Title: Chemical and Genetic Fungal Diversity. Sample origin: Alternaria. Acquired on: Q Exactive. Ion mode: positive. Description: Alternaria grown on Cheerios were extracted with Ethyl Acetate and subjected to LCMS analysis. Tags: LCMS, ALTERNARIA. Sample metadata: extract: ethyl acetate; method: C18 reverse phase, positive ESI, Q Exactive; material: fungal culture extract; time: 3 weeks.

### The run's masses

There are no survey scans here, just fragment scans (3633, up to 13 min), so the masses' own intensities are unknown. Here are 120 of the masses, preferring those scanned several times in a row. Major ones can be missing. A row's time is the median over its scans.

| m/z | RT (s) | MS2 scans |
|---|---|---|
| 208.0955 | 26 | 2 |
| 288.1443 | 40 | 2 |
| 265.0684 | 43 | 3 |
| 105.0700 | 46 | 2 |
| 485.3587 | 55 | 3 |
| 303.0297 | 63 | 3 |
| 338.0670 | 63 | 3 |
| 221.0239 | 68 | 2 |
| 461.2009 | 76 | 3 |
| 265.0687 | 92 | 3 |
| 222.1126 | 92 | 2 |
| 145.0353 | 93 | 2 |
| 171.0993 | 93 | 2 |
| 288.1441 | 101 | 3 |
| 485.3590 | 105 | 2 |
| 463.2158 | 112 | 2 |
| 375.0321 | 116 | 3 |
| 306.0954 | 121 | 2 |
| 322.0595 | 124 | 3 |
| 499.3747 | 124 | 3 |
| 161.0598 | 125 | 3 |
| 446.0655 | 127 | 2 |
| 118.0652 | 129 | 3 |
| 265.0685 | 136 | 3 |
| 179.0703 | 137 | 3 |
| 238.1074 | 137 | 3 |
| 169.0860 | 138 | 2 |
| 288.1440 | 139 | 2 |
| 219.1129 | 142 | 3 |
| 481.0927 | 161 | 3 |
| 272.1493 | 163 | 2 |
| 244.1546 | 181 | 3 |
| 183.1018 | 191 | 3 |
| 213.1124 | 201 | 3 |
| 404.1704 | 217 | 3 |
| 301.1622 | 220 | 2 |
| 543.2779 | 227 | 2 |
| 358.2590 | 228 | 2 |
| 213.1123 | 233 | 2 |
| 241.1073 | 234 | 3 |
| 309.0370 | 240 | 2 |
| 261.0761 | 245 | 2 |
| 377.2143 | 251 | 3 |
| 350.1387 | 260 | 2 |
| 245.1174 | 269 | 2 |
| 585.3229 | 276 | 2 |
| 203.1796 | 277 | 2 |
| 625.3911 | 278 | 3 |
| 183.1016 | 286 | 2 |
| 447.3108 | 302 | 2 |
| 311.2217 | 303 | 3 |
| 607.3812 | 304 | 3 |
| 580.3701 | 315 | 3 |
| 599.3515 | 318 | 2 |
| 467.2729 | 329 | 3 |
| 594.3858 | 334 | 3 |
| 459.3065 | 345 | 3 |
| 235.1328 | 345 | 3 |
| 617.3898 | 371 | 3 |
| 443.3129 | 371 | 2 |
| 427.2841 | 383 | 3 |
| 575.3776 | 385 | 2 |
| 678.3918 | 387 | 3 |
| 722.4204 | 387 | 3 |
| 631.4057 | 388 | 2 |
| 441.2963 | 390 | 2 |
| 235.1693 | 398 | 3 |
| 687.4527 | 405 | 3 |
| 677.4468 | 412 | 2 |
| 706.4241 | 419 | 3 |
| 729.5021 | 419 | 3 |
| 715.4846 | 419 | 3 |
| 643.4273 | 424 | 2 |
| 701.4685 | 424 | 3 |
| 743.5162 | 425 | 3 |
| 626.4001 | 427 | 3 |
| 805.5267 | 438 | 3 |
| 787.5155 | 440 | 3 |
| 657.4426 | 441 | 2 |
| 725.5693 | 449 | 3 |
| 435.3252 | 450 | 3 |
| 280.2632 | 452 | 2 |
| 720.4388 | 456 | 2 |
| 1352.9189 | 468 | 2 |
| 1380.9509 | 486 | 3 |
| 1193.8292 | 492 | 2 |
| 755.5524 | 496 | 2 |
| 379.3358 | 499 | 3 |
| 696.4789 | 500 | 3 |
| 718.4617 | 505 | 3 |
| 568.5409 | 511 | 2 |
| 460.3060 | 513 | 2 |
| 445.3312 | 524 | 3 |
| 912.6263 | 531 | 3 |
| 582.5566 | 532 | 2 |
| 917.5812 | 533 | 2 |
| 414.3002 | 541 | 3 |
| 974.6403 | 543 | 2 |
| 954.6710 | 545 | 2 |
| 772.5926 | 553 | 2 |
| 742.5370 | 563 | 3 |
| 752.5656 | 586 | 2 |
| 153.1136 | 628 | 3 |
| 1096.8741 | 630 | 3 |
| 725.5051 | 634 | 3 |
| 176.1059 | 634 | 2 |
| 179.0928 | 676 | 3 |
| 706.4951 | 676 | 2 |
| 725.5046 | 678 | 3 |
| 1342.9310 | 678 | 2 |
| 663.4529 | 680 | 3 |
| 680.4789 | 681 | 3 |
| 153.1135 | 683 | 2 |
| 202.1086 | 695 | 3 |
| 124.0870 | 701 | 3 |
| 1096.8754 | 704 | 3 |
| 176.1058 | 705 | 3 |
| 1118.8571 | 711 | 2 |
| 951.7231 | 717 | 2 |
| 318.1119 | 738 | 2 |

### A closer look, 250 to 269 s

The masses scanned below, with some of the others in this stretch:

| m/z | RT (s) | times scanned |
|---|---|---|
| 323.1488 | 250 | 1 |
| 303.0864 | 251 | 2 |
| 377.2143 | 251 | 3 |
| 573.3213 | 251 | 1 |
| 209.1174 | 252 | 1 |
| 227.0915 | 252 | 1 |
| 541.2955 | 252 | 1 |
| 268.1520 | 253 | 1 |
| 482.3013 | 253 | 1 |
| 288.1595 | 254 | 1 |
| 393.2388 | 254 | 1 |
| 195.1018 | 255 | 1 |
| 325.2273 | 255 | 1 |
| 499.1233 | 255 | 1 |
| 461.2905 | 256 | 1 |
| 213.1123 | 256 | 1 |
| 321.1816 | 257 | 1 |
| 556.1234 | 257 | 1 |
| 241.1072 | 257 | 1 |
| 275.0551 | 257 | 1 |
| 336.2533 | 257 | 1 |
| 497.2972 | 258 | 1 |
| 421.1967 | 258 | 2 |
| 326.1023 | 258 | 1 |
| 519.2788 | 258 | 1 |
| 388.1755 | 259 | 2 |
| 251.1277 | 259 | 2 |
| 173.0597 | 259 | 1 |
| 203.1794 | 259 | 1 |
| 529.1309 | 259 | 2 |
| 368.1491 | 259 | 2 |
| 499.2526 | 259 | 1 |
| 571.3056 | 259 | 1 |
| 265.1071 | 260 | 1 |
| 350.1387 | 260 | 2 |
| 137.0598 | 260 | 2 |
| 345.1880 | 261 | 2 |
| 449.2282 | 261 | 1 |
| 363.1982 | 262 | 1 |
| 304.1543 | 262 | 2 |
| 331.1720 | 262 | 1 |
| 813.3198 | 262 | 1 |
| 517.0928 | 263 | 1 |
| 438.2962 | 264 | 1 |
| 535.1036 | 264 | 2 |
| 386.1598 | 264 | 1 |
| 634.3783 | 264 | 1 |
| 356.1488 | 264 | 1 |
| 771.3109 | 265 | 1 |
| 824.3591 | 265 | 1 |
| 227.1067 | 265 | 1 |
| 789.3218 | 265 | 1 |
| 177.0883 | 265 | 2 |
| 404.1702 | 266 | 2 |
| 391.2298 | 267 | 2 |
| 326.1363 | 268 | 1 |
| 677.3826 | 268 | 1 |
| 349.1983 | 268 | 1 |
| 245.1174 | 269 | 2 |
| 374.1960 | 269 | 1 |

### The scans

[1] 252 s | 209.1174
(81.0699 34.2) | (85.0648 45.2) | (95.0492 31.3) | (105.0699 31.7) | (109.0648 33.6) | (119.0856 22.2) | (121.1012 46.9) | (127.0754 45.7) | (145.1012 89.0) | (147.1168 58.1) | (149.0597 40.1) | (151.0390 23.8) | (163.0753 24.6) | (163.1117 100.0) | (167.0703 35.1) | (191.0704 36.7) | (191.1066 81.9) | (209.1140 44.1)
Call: The ion is C12H17O3+. (p = 1.00).
Assigned peaks:
81.0699: C6H9+
85.0648: C5H9O+
95.0492: C6H7O+
105.0699: C8H9+
109.0648: C7H9O+
119.0856: C9H11+
121.1012: C9H13+
127.0754: C7H11O2+
145.1012: C11H13+
147.1168: C11H15+
149.0597: C9H9O2+
151.0390: C8H7O3+
163.0753: C10H11O2+
163.1117: C11H15O+
167.0703: C9H11O3+
191.1066: C12H15O2+

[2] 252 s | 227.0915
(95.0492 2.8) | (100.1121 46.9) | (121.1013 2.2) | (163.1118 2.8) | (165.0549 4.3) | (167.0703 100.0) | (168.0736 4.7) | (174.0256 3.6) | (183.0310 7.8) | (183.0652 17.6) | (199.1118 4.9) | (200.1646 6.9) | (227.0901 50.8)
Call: C11H15O5+; most likely C11H14O5 as [M+H]+. No structure assigned. (p = 0.88).
Assigned peaks:
165.0549: C9H9O3+
167.0703: C9H11O3+
183.0652: C9H11O4+
227.0901: C11H15O5+ precursor

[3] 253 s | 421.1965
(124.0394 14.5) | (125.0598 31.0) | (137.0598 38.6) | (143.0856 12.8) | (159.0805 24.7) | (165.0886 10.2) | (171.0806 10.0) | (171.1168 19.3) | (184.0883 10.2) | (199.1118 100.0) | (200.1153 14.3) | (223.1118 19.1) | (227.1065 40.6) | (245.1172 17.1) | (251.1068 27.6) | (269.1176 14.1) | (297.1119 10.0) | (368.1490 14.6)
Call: Tentative formulas, best first: C21H29N2O7+ 0.47. Low-mass fragments fit 171.1168 C13H15+, 143.0856 C11H11+, 125.0598 C7H9O2+, 124.0394 C6H6NO2+.

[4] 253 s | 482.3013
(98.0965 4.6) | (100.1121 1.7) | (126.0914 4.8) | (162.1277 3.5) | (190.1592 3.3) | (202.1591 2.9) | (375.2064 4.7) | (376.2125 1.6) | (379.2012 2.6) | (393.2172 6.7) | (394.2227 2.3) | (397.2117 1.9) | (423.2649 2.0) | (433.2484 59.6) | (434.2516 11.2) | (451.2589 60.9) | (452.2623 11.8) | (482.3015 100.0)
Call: Tentative composition C28H40N3O4+. (p = 0.58).
Structure candidates for C28H39N3O4 [M+H]+, most likely first:
34% Citrinadin B, CNC12CN3C(C)CCCC3CC1(O)C(C)(C)C1(C2)C(=O)Nc2c(C(=O)C3OC3(C)C)cccc21
66% none of these
Assigned peaks:
98.0965: C6H12N+
126.0914: C7H12NO+
162.1277: C11H16N+
190.1592: C13H20N+
202.1591: C14H20N+
379.2012: C23H27N2O3+
393.2172: C24H29N2O3+
433.2484: C27H33N2O3+
451.2589: C27H35N2O4+
482.3015: C28H40N3O4+ precursor

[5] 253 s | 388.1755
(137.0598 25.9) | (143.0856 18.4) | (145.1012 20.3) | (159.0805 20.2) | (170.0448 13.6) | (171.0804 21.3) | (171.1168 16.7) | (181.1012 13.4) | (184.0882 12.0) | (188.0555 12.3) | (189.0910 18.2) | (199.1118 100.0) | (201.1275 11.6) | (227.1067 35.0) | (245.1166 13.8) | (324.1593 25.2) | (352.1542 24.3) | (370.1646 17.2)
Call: C21H26NO6+; most likely C21H25NO6 as [M+H]+. No structure assigned. (p = 0.97).
Structure candidates for C21H25NO6 [M+H]+, most likely first:
32% CC=C(C=C(C)C=CC=CC=C(C)C(=O)C1C(=O)NC2(O)CCOC12)C(=O)O
68% none of these
Assigned peaks:
137.0598: C8H9O2+
143.0856: C11H11+
145.1012: C11H13+
159.0805: C11H11O+
170.0448: C7H8NO4+
171.0804: C12H11O+
171.1168: C13H15+
181.1012: C14H13+
184.0882: C13H12O+•
188.0555: C7H10NO5+
189.0910: C12H13O2+
199.1118: C14H15O+
201.1275: C14H17O+
227.1067: C15H15O2+
245.1166: C15H17O3+
324.1593: C20H22NO3+
352.1542: C21H22NO4+
370.1646: C21H24NO5+

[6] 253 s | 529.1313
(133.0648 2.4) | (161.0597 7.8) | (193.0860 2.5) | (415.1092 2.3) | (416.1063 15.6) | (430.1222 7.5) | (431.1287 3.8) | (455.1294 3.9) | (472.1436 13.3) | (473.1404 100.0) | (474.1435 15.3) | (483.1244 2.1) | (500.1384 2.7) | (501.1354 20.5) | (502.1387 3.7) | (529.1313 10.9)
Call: Tentative formulas, best first: C21H25N2O14+ 0.37. Losses from the precursor: CO to 501.1354.

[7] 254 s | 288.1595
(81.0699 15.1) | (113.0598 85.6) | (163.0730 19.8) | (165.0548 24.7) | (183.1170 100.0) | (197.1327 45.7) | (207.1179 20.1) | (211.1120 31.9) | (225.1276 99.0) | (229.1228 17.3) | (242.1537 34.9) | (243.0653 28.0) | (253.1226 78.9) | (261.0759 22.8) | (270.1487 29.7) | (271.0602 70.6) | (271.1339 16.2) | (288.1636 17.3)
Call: The ion is C17H22NO3+. (p = 0.99).
Assigned peaks:
81.0699: C6H9+
113.0598: C6H9O2+
165.0548: C9H9O3+
183.1170: C14H15+
197.1327: C15H17+
207.1179: C16H15+
211.1120: C15H15O+
225.1276: C16H17O+
229.1228: C15H17O2+
242.1537: C16H20NO+
253.1226: C17H17O2+
270.1487: C17H20NO2+
271.1339: C17H19O3+

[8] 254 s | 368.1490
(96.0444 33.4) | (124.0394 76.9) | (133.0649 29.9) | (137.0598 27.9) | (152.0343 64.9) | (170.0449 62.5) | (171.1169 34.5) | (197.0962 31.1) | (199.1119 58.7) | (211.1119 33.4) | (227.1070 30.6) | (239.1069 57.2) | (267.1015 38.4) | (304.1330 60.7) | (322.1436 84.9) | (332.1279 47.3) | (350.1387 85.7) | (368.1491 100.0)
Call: The ion is C21H22NO5+. (p = 1.00).
Assigned peaks:
96.0444: C5H6NO+
124.0394: C6H6NO2+
133.0649: C9H9O+
137.0598: C8H9O2+
152.0343: C7H6NO3+
170.0449: C7H8NO4+
171.1169: C13H15+
197.0962: C14H13O+
199.1119: C14H15O+
211.1119: C15H15O+
227.1070: C15H15O2+
239.1069: C16H15O2+
267.1015: C17H15O3+
304.1330: C20H18NO2+
322.1436: C20H20NO3+
332.1279: C21H18NO3+
350.1387: C21H20NO4+
368.1491: C21H22NO5+ precursor

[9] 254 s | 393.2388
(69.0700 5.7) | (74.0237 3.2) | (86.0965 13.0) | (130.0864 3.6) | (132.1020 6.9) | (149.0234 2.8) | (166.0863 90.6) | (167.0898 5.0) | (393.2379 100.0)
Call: C21H33N2O5+; most likely C21H32N2O5 as [M+H]+. No structure assigned. (p = 0.82). Likely class: Carboxylic acids and derivatives.
Assigned peaks:
69.0700: C5H9+
86.0965: C5H12N+
132.1020: C6H14NO2+
166.0863: C9H12NO2+
393.2379: C21H33N2O5+ precursor

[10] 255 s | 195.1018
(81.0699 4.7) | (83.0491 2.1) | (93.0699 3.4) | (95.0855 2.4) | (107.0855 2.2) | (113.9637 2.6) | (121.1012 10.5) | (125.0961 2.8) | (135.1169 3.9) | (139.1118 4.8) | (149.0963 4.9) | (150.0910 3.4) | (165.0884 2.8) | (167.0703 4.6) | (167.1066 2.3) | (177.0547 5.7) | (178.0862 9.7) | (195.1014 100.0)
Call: The ion is C11H15O3+. (p = 0.98).
Structure candidates for C11H14O3 [M+H]+, most likely first:
10% CCC1=CC(C)C2C(=O)OC(=O)C2C1
9% 5,6,7a-trimethyl-4,7-dihydro-3aH-2-benzofuran-1,3-dione, CC1=C(C)CC2(C)C(=O)OC(=O)C2C1
6% 5-propyl-3a,4,7,7a-tetrahydro-2-benzofuran-1,3-dione, CCCC1=CCC2C(=O)OC(=O)C2C1
75% none of these
Assigned peaks:
81.0699: C6H9+
83.0491: C5H7O+
93.0699: C7H9+
95.0855: C7H11+
107.0855: C8H11+
121.1012: C9H13+
125.0961: C8H13O+
139.1118: C9H15O+
149.0963: C10H13O+
167.0703: C9H11O3+
167.1066: C10H15O2+
195.1014: C11H15O3+ precursor

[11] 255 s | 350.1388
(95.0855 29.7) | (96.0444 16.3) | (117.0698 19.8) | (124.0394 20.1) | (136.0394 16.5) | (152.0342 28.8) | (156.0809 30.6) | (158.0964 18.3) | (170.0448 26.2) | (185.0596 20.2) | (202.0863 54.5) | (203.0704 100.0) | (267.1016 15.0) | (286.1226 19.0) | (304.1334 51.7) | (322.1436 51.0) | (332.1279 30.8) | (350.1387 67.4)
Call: The ion is C21H20NO4+. (p = 0.95).
Assigned peaks:
95.0855: C7H11+
96.0444: C5H6NO+
117.0698: C9H9+
124.0394: C6H6NO2+
136.0394: C7H6NO2+
152.0342: C7H6NO3+
156.0809: C11H10N+
158.0964: C11H12N+
170.0448: C7H8NO4+
185.0596: C12H9O2+
202.0863: C12H12NO2+
203.0704: C12H11O3+
267.1016: C17H15O3+
286.1226: C20H16NO+
304.1334: C20H18NO2+
322.1436: C20H20NO3+
332.1279: C21H18NO3+
350.1387: C21H20NO4+ precursor

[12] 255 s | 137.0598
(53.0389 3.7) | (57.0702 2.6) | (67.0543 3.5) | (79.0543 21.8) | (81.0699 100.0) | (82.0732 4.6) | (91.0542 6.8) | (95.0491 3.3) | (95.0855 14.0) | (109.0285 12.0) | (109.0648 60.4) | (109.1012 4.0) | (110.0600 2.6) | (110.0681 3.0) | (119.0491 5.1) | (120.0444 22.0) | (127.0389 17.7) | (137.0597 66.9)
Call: The ion is C8H9O2+. (p = 1.00).
Assigned peaks:
79.0543: C6H7+
81.0699: C6H9+
91.0542: C7H7+
109.0285: C6H5O2+
109.0648: C7H9O+
119.0491: C8H7O+
137.0597: C8H9O2+ precursor

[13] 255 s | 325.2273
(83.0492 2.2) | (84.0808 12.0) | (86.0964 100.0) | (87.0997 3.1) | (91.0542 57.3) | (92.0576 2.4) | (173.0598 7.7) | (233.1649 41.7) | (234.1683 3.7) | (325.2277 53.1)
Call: C21H29N2O, seen as [M]+. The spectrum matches Denatonium, CC[N+](CC)(CC(=O)Nc1c(C)cccc1C)Cc1ccccc1 (MSI level 2). (Organic acids and derivatives > Carboxylic acids and derivatives).
Assigned peaks:
84.0808: C5H10N+
86.0964: C5H12N+
91.0542: C7H7+ benzyl/tropylium
233.1649: C14H21N2O+
325.2277: C21H29N2O+ precursor

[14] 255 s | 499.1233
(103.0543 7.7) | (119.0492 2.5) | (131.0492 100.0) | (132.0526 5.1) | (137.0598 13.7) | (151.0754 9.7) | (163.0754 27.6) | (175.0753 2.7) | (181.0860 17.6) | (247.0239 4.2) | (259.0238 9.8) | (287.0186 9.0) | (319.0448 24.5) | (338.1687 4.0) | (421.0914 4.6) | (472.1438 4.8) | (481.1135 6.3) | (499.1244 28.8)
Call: C25H23O11+; most likely C25H22O11 as [M+H]+. No structure assigned. (p = 0.84).
Assigned peaks:
103.0543: C8H7+
131.0492: C9H7O+
137.0598: C8H9O2+
151.0754: C9H11O2+
163.0754: C10H11O2+
181.0860: C10H13O3+
247.0239: C12H7O6+
259.0238: C13H7O6+
319.0448: C15H11O8+
421.0914: C23H17O8+
481.1135: C25H21O10+
499.1244: C25H23O11+ precursor

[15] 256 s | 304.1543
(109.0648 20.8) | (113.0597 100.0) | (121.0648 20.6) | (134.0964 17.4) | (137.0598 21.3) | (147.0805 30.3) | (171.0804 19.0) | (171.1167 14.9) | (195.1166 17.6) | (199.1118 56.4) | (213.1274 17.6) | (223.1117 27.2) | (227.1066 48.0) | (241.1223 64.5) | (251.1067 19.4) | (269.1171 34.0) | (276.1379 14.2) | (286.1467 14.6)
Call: The ion is C17H22NO4+. (p = 1.00).
Assigned peaks:
109.0648: C7H9O+
113.0597: C6H9O2+
121.0648: C8H9O+
134.0964: C9H12N+
137.0598: C8H9O2+
147.0805: C10H11O+
171.0804: C12H11O+
171.1167: C13H15+
195.1166: C15H15+
199.1118: C14H15O+
213.1274: C15H17O+
223.1117: C16H15O+
227.1066: C15H15O2+
241.1223: C16H17O2+
251.1067: C17H15O2+
269.1171: C17H17O3+

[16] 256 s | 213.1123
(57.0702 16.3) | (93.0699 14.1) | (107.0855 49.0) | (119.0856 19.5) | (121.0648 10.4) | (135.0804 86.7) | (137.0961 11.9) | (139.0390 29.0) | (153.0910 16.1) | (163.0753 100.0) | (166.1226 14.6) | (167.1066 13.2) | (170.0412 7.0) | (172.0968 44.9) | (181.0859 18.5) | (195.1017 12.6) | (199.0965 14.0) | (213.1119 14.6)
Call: The ion is C11H17O4+. (p = 1.00).
Assigned peaks:
57.0702: C4H9+
93.0699: C7H9+
107.0855: C8H11+
119.0856: C9H11+
121.0648: C8H9O+
135.0804: C9H11O+
137.0961: C9H13O+
139.0390: C7H7O3+
153.0910: C9H13O2+
163.0753: C10H11O2+
167.1066: C10H15O2+
181.0859: C10H13O3+
195.1017: C11H15O3+
199.0965: C10H15O4+
213.1119: C11H17O4+ precursor

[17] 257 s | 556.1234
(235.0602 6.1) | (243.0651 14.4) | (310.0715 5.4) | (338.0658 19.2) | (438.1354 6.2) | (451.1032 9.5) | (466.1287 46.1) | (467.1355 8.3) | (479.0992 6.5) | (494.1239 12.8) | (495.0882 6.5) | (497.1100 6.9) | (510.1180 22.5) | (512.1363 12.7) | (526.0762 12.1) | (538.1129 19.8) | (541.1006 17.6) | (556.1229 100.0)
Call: C30H22NO10+; most likely C30H21NO10 as [M+H]+. No structure assigned. (p = 0.96).
Assigned peaks:
235.0602: C12H11O5+
243.0651: C14H11O4+
310.0715: C17H12NO5+
338.0658: C18H12NO6+
438.1354: C27H20NO5+
451.1032: C24H19O9+
466.1287: C28H20NO6+
467.1355: C28H21NO6+•
479.0992: C25H19O10+
494.1239: C29H20NO7+
497.1100: C28H19NO8+•
510.1180: C29H20NO8+
512.1363: C29H22NO8+
526.0762: C28H16NO10+
538.1129: C30H20NO9+
541.1006: C29H19NO10+•
556.1229: C30H22NO10+ precursor

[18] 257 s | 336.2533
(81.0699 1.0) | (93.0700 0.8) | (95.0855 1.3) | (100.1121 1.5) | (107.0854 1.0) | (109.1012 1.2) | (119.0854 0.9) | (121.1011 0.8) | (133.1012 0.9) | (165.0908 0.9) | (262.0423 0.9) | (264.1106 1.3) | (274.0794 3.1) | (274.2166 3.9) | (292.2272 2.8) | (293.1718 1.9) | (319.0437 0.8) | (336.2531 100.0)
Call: The ion is C20H34NO3+. (p = 1.00).
Assigned peaks:
81.0699: C6H9+
93.0700: C7H9+
95.0855: C7H11+
107.0854: C8H11+
109.1012: C8H13+
119.0854: C9H11+
121.1011: C9H13+
133.1012: C10H13+
165.0908: C10H13O2+
274.2166: C18H28NO+
292.2272: C18H30NO2+
336.2531: C20H34NO3+ precursor

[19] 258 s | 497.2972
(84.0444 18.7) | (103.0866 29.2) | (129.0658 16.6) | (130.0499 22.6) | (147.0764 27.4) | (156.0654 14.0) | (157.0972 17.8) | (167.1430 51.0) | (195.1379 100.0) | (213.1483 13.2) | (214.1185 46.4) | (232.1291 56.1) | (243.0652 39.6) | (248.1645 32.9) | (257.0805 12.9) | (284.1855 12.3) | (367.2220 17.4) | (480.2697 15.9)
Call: C24H41N4O7+; most likely C24H40N4O7 as [M+H]+. No structure assigned. This ion alone may not settle the call. (p = 0.92).
Assigned peaks:
84.0444: C4H6NO+
103.0866: C4H11N2O+
129.0658: C5H9N2O2+
130.0499: C5H8NO3+
147.0764: C5H11N2O3+
156.0654: C7H10NO3+
157.0972: C7H13N2O2+
167.1430: C11H19O+
195.1379: C12H19O2+
213.1483: C12H21O3+
214.1185: C9H16N3O3+
232.1291: C9H18N3O4+
243.0652: C14H11O4+
248.1645: C15H22NO2+
257.0805: C15H13O4+
284.1855: C15H26NO4+
367.2220: C19H31N2O5+
480.2697: C24H38N3O7+

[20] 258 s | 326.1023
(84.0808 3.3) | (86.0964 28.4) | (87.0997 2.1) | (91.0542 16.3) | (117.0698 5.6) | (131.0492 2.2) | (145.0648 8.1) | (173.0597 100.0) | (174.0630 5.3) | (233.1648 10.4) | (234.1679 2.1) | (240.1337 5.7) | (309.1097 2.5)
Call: The ion is C18H16NO5+. (p = 1.00). Likely class: Benzene and substituted derivatives.
Assigned peaks:
91.0542: C7H7+
117.0698: C9H9+
145.0648: C10H9O+
173.0597: C11H9O2+

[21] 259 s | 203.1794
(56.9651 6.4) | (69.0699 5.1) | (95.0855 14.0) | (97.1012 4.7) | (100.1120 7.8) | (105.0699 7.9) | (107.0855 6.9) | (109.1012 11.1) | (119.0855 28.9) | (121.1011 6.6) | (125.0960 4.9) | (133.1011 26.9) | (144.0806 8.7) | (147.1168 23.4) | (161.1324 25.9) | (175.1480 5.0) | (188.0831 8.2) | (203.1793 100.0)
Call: The ion is C15H23+. (p = 1.00).
Assigned peaks:
69.0699: C5H9+
95.0855: C7H11+
97.1012: C7H13+
105.0699: C8H9+
107.0855: C8H11+
109.1012: C8H13+
119.0855: C9H11+
121.1011: C9H13+
133.1011: C10H13+
147.1168: C11H15+
161.1324: C12H17+
175.1480: C13H19+
203.1793: C15H23+ precursor

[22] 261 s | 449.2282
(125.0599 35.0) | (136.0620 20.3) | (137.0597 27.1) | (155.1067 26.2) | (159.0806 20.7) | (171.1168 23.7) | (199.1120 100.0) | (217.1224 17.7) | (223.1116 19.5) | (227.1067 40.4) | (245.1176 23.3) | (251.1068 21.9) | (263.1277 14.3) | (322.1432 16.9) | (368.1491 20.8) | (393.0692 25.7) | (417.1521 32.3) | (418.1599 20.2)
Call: Tentative formulas, best first: C23H33N2O7+ 0.17. Low-mass fragments fit 171.1168 C13H15+, 155.1067 C9H15O2+, 136.0620 C5H6N5+, 125.0599 C7H9O2+.

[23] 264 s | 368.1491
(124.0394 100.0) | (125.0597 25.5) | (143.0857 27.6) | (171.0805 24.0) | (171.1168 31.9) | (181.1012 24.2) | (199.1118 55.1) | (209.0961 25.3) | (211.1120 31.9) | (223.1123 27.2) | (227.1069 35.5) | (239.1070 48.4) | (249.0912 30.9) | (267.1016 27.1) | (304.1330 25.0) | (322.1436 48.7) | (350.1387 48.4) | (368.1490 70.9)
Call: The ion is C21H22NO5+. (p = 1.00).
Assigned peaks:
124.0394: C6H6NO2+
125.0597: C7H9O2+
143.0857: C11H11+
171.0805: C12H11O+
171.1168: C13H15+
181.1012: C14H13+
199.1118: C14H15O+
209.0961: C15H13O+
211.1120: C15H15O+
223.1123: C16H15O+
227.1069: C15H15O2+
239.1070: C16H15O2+
249.0912: C17H13O2+
267.1016: C17H15O3+
304.1330: C20H18NO2+
322.1436: C20H20NO3+
350.1387: C21H20NO4+
368.1490: C21H22NO5+ precursor

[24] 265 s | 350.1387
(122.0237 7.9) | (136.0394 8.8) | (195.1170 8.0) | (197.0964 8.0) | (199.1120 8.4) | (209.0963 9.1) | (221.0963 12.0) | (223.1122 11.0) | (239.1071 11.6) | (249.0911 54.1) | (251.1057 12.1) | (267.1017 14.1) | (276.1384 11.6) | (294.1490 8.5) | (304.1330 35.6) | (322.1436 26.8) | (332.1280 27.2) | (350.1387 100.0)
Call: The ion is C21H20NO4+. (p = 1.00).
Assigned peaks:
122.0237: C6H4NO2+
136.0394: C7H6NO2+
195.1170: C15H15+
197.0964: C14H13O+
199.1120: C14H15O+
209.0963: C15H13O+
221.0963: C16H13O+
223.1122: C16H15O+
239.1071: C16H15O2+
249.0911: C17H13O2+
251.1057: C17H15O2+
267.1017: C17H15O3+
276.1384: C19H18NO+
294.1490: C19H20NO2+
304.1330: C20H18NO2+
322.1436: C20H20NO3+
332.1280: C21H18NO3+
350.1387: C21H20NO4+ precursor

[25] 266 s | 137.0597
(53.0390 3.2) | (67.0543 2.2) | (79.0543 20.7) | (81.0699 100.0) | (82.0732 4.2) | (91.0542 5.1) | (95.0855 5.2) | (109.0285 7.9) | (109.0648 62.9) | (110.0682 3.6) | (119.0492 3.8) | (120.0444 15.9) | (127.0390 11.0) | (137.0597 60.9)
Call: The ion is C8H9O2+. (p = 1.00).
Assigned peaks:
79.0543: C6H7+
81.0699: C6H9+
91.0542: C7H7+
109.0285: C6H5O2+
109.0648: C7H9O+
137.0597: C8H9O2+ precursor

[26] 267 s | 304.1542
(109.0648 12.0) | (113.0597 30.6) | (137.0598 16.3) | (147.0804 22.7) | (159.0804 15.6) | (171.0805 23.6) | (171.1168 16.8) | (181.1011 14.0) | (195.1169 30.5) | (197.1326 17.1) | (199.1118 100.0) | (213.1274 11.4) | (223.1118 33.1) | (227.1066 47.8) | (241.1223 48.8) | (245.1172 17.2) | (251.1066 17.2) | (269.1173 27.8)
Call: The ion is C17H22NO4+. (p = 1.00).
Assigned peaks:
109.0648: C7H9O+
113.0597: C6H9O2+
137.0598: C8H9O2+
147.0804: C10H11O+
159.0804: C11H11O+
171.0805: C12H11O+
171.1168: C13H15+
181.1011: C14H13+
195.1169: C15H15+
197.1326: C15H17+
199.1118: C14H15O+
213.1274: C15H17O+
223.1118: C16H15O+
227.1066: C15H15O2+
241.1223: C16H17O2+
245.1172: C15H17O3+
251.1066: C17H15O2+
269.1173: C17H17O3+

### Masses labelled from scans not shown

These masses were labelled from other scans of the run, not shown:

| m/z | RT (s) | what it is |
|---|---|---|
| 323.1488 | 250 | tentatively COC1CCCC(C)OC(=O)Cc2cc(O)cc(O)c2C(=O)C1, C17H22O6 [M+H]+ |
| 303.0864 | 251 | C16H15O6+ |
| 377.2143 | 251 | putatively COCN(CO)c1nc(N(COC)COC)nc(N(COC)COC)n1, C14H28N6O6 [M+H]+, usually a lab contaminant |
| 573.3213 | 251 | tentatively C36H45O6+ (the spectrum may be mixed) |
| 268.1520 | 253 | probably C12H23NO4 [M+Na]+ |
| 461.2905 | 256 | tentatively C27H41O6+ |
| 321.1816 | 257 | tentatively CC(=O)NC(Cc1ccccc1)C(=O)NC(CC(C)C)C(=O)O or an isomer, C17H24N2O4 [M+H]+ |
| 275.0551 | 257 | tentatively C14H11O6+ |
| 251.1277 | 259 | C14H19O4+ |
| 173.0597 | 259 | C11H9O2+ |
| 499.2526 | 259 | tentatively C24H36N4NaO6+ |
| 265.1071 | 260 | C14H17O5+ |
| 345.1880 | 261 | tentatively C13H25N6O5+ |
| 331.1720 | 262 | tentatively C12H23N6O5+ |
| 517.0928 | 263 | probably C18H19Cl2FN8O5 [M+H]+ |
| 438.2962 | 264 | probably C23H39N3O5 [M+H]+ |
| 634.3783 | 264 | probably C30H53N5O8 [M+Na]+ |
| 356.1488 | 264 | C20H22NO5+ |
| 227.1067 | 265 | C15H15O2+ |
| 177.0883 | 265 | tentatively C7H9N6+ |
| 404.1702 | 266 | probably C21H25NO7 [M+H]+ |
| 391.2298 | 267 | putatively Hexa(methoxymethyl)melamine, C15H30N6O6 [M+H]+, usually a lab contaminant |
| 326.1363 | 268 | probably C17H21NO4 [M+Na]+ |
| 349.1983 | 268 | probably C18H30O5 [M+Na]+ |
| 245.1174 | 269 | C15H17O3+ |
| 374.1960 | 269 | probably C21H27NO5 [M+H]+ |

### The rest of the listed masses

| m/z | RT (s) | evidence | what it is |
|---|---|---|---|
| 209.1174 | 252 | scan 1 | C12H17O3+ |
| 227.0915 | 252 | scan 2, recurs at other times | probably C11H14O5 [M+H]+ (perhaps background, or a peak's tail) |
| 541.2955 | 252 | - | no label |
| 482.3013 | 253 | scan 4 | tentatively C28H40N3O4+ |
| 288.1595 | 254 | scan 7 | C17H22NO3+ |
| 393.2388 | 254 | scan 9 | probably C21H32N2O5 [M+H]+ |
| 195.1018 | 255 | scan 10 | C11H15O3+ |
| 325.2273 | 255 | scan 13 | putatively Denatonium, C21H29N2O [M]+, usually a lab contaminant |
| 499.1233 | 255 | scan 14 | probably C25H22O11 [M+H]+ |
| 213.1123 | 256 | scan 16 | C11H17O4+ |
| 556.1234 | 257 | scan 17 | probably C30H21NO10 [M+H]+ |
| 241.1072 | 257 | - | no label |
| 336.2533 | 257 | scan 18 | C20H34NO3+ |
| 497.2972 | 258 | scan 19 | probably C24H40N4O7 [M+H]+ |
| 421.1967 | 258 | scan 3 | no label |
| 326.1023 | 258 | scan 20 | C18H16NO5+ |
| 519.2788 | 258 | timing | probably [M+Na]+ of the molecule that gives 497.2972 (C24H40N4O7) |
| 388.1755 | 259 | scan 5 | probably C21H25NO6 [M+H]+ |
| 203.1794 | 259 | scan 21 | C15H23+ |
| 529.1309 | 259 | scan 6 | no label |
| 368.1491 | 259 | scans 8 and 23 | C21H22NO5+ |
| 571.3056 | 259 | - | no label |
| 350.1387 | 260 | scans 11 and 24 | C21H20NO4+ |
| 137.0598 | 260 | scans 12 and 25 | C8H9O2+ |
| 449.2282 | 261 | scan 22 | no label |
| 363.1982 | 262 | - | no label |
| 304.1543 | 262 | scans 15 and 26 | C17H22NO4+ |
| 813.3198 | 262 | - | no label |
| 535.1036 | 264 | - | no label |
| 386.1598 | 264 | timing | probably [M+H-H2O]+ of the molecule that gives 404.1702 (C21H25NO7) |
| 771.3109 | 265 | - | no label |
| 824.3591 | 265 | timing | probably [2M+NH4]+ of the molecule that gives 404.1702 (C21H25NO7) |
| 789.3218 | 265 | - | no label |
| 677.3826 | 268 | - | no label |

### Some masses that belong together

- At 258 s, 2 masses probably come from one molecule, C24H40N4O7: 497.2972 [M+H]+ and 519.2788 [M+Na]+.
- At 266 s, 3 masses probably come from one molecule, C21H25NO7: 404.1702 [M+H]+, 386.1598 [M+H-H2O]+ and 824.3591 [2M+NH4]+.